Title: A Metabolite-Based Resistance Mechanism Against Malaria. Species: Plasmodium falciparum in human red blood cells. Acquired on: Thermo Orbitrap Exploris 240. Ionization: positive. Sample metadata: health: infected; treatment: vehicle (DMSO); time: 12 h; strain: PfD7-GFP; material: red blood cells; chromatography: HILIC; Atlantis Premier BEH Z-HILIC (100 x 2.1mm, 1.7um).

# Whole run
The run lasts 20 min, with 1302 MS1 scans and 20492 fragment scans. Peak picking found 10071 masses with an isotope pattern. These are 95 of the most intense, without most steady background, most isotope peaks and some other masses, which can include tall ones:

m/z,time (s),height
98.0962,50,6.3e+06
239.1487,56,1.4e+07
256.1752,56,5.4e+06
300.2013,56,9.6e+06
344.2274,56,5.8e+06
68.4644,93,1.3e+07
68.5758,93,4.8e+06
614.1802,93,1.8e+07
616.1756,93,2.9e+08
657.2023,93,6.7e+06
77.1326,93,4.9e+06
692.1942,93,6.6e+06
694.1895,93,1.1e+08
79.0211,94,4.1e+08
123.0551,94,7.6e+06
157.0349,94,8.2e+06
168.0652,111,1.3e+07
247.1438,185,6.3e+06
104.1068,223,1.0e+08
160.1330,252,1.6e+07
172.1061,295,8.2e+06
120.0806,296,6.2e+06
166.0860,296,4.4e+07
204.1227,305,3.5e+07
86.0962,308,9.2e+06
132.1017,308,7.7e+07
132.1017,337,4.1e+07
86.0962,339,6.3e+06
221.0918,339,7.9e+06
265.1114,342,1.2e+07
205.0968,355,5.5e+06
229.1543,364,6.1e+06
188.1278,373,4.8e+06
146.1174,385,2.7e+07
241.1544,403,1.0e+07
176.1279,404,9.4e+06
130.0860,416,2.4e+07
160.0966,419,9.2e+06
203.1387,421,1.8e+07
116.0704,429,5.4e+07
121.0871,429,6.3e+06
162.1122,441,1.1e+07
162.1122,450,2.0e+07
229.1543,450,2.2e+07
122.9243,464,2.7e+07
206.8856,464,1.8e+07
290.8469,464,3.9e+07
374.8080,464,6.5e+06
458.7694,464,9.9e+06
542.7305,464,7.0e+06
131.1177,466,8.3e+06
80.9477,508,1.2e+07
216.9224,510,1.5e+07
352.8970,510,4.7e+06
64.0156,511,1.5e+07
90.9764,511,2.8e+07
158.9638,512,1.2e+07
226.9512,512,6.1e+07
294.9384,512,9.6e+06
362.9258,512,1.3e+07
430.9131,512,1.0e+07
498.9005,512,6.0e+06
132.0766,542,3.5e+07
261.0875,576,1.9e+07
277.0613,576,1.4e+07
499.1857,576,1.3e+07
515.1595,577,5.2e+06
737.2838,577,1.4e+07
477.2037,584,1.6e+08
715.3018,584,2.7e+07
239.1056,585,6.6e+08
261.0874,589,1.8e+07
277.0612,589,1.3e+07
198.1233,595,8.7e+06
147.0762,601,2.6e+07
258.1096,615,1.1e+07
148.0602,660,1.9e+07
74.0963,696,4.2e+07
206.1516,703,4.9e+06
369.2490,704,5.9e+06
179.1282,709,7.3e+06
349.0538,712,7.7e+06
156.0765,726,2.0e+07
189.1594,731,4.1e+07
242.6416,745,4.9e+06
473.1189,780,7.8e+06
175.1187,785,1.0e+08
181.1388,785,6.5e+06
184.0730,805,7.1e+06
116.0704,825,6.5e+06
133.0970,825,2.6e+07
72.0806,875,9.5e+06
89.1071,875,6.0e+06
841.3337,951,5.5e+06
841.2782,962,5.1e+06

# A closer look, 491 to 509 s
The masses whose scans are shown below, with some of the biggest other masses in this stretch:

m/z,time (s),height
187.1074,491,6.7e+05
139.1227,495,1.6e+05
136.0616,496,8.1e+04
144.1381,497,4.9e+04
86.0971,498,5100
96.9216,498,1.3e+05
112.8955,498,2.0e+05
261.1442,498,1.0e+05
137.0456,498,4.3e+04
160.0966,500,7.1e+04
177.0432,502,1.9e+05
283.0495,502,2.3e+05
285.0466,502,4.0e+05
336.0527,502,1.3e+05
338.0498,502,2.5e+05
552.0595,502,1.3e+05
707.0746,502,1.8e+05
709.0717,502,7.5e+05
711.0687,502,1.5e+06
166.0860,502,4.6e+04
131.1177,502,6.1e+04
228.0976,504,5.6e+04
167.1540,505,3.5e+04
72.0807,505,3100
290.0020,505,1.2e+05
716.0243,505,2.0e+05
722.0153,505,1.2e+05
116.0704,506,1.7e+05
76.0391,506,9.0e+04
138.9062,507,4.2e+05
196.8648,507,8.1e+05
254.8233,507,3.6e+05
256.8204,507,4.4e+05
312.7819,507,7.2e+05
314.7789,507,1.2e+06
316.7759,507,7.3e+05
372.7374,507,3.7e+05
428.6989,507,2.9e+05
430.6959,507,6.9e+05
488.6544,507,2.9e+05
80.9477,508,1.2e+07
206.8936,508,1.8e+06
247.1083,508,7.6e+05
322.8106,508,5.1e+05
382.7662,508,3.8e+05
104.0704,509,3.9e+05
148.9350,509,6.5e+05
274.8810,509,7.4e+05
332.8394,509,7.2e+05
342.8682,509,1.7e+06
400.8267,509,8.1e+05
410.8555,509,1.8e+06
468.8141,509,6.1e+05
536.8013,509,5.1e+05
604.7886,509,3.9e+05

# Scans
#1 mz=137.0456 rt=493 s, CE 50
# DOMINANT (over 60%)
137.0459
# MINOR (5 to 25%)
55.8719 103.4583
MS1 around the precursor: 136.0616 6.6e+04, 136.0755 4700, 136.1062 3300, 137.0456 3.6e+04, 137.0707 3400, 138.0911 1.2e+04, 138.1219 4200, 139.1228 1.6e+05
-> Composition C5H5N4O+; not identified further. This scan alone may not settle the call.

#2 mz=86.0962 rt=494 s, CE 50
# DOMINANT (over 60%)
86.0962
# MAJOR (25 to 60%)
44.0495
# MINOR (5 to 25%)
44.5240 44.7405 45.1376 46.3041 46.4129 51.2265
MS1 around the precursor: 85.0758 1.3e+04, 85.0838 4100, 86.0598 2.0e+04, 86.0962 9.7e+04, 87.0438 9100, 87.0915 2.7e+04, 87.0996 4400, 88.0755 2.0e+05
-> Composition C5H12N+; not identified further. This scan alone may not settle the call.

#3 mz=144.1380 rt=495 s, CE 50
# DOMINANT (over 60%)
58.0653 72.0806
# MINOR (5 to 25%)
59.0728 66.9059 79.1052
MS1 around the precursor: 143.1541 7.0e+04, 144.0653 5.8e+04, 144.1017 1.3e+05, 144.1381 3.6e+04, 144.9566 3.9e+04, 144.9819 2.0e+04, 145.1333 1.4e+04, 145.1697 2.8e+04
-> Likely formula C8H17NO ([M+H]+, ion C8H18NO+). The spectrum may be mixed.
Assigned peaks: 58.0653 C3H8N+; 72.0806 C4H10N+

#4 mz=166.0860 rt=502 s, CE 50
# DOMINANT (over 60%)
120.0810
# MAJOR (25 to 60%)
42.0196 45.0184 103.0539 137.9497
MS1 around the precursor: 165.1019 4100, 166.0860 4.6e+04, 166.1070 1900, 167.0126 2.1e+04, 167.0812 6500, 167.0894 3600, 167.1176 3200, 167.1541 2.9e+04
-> Likely formula C9H11NO2 ([M+H]+, ion C9H12NO2+).
Structure candidates for C9H11NO2 [M+H]+, most likely first: 0.37 Phenylalanine, NC(Cc1ccccc1)C(=O)O; 0.63 other
Assigned peaks: 103.0539 C8H7+; 120.0810 C8H10N+

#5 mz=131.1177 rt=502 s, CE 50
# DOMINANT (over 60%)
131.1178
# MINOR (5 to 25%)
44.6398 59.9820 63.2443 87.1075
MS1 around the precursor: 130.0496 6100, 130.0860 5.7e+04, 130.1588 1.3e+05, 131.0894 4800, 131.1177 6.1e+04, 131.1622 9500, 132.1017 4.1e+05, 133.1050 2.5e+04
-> Composition C6H15N2O+; not identified further. This scan alone may not settle the call.

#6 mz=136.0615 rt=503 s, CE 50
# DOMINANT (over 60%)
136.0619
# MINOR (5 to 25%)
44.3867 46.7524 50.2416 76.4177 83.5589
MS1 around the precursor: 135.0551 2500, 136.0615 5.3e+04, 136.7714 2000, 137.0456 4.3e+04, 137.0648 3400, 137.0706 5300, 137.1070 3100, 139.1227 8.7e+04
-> Composition C5H6N5+; not identified further. This scan alone may not settle the call.

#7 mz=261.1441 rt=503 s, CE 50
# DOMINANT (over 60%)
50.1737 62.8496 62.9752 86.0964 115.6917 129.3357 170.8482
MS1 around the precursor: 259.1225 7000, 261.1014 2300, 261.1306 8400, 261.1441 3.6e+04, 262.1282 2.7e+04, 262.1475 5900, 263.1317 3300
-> Composition C11H21N2O5+; not identified further. This scan alone may not settle the call. Much of the strong signal is not assigned to this ion.

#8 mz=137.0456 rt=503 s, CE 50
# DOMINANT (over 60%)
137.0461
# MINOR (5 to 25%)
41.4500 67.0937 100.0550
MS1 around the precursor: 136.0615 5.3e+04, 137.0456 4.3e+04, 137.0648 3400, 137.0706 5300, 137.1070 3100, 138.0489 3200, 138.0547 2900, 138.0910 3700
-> Composition C5H5N4O+; not identified further. This scan alone may not settle the call.

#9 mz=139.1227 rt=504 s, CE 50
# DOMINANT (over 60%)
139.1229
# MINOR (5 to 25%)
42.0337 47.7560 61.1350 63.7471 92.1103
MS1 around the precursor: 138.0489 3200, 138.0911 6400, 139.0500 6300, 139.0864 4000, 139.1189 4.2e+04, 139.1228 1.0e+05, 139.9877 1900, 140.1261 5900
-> Composition C8H15N2+; not identified further. This scan alone may not settle the call.

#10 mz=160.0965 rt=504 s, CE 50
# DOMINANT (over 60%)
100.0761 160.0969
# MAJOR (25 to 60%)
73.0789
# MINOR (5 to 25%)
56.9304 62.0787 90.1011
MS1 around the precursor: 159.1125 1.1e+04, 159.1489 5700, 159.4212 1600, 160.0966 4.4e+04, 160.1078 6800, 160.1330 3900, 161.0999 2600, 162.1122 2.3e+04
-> Likely formula C7H13NO3 ([M+H]+, ion C7H14NO3+).

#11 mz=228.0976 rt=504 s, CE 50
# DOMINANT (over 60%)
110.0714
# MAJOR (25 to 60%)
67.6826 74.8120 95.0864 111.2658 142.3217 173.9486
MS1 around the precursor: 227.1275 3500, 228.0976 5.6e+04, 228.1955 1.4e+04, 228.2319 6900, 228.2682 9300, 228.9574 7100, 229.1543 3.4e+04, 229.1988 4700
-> Tentative composition C9H14N3O4+. Much of the strong signal is not assigned to this ion.

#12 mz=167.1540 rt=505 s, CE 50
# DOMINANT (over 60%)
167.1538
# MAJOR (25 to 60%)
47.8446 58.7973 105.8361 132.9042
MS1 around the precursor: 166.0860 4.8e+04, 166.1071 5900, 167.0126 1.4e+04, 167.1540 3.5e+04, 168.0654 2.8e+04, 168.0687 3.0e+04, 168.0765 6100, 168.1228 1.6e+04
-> Tentative composition C10H19N2+. This scan alone may not settle the call. Much of the strong signal is not assigned to this ion.

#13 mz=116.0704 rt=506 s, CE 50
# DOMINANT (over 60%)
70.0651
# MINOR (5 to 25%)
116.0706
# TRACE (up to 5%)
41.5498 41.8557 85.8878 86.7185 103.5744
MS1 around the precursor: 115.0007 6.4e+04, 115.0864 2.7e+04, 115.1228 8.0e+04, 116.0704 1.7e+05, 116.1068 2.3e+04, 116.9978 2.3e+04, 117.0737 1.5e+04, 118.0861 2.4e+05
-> Likely formula C5H9NO2 ([M+H]+, ion C5H10NO2+). This scan alone may not settle the call.
Structure candidates for C5H9NO2 [M+H]+, most likely first: 0.33 Proline, O=C(O)C1CCCN1; 0.67 other
Assigned peaks: 70.0651 C4H8N+; 116.0706 precursor

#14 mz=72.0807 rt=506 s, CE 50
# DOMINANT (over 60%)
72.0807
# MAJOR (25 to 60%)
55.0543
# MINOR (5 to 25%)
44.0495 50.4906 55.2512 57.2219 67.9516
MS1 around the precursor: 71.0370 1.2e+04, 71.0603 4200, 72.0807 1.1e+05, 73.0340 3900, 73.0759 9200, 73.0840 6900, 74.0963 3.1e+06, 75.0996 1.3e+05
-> Likely formula C4H9N ([M+H]+, ion C4H10N+).
Structure candidates for C4H9N [M+H]+, most likely first: 0.18 Pyrrolidine, C1CCNC1; 0.03 but-1-en-2-amine, C=C(N)CC; 0.03 N-methylprop-1-en-2-amine, C=C(C)NC; 0.76 other
Assigned peaks: 44.0495 C2H6N+; 55.0543 C4H7+; 72.0807 precursor

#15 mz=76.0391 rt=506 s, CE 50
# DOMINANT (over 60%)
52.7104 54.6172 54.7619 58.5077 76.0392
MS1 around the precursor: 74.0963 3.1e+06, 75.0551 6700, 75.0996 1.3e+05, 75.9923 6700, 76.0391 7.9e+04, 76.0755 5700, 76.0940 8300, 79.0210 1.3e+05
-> Tentative composition C2H6NO2+. This scan alone may not settle the call. Much of the strong signal is not assigned to this ion.

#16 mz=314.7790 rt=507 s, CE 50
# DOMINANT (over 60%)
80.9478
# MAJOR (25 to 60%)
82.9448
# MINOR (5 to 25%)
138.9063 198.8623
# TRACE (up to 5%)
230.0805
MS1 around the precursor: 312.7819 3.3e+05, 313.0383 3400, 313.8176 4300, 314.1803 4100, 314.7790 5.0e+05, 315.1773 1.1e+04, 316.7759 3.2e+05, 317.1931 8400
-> Reads as inorganic or metal-containing ion.

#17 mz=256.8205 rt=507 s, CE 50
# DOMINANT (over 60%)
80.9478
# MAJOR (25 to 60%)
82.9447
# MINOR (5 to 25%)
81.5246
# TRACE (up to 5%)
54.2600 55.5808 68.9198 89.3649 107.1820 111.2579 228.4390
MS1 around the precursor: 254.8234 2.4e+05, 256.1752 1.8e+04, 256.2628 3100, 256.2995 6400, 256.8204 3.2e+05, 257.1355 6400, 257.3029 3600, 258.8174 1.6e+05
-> Reads as inorganic or metal-containing ion. This scan alone may not settle the call.

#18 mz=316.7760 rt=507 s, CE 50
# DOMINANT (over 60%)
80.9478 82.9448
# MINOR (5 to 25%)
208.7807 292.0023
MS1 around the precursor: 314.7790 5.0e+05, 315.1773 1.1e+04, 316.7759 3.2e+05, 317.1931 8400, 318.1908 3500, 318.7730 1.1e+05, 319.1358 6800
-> Reads as inorganic or metal-containing ion.

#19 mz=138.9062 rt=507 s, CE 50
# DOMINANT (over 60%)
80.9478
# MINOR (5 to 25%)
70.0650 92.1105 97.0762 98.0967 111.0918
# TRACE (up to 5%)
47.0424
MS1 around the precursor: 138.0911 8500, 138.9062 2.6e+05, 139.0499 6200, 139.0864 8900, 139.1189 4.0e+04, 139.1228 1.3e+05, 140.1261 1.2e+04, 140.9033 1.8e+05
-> Unknown.

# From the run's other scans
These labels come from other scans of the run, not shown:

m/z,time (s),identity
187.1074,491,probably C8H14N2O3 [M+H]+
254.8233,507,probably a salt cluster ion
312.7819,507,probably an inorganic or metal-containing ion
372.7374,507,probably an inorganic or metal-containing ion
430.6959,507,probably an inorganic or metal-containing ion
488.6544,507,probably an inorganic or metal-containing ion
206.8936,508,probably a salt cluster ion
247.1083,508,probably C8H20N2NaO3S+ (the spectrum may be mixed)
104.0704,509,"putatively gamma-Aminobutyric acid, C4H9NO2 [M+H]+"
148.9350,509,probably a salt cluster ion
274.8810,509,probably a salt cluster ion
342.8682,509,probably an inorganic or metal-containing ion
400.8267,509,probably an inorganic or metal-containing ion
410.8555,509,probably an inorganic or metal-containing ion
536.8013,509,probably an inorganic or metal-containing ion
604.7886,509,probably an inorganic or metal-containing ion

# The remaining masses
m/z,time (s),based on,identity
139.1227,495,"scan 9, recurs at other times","probably C8H15N2+ (perhaps background, or a peak's tail)"
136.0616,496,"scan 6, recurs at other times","probably C5H6N5+ (perhaps background, or a peak's tail)"
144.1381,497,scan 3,probably C8H17NO [M+H]+ (the spectrum may be mixed)
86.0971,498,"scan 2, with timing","C5H12N+, probably an in-source fragment of the molecule that gives 261.1442 (C11H21N2O5+)"
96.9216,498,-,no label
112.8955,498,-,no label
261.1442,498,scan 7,probably C11H21N2O5+ (the spectrum may be mixed)
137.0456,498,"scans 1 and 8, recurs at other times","probably C5H5N4O+ (perhaps background, or a peak's tail)"
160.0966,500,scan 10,probably C7H13NO3 [M+H]+
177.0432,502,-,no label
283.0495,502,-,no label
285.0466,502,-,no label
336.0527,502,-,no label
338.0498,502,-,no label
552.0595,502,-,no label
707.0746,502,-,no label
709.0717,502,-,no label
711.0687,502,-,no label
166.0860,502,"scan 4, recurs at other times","probably C9H11NO2 [M+H]+ (perhaps background, or a peak's tail)"
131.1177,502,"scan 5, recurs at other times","probably C6H15N2O+ (perhaps background, or a peak's tail)"
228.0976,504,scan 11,tentatively C9H14N3O4+ (the spectrum may be mixed)
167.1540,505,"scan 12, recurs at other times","tentatively C10H19N2+ (the spectrum may be mixed) (perhaps background, or a peak's tail)"
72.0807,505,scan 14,probably C4H9N [M+H]+
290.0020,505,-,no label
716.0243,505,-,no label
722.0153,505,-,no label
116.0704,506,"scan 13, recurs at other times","probably C5H9NO2 [M+H]+ (perhaps background, or a peak's tail)"
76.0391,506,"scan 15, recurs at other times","tentatively C2H6NO2+ (the spectrum may be mixed) (perhaps background, or a peak's tail)"
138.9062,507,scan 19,no label
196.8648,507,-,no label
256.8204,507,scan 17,probably an inorganic or metal-containing ion
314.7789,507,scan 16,probably an inorganic or metal-containing ion
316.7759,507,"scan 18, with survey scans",probably an isotope peak of 314.7789
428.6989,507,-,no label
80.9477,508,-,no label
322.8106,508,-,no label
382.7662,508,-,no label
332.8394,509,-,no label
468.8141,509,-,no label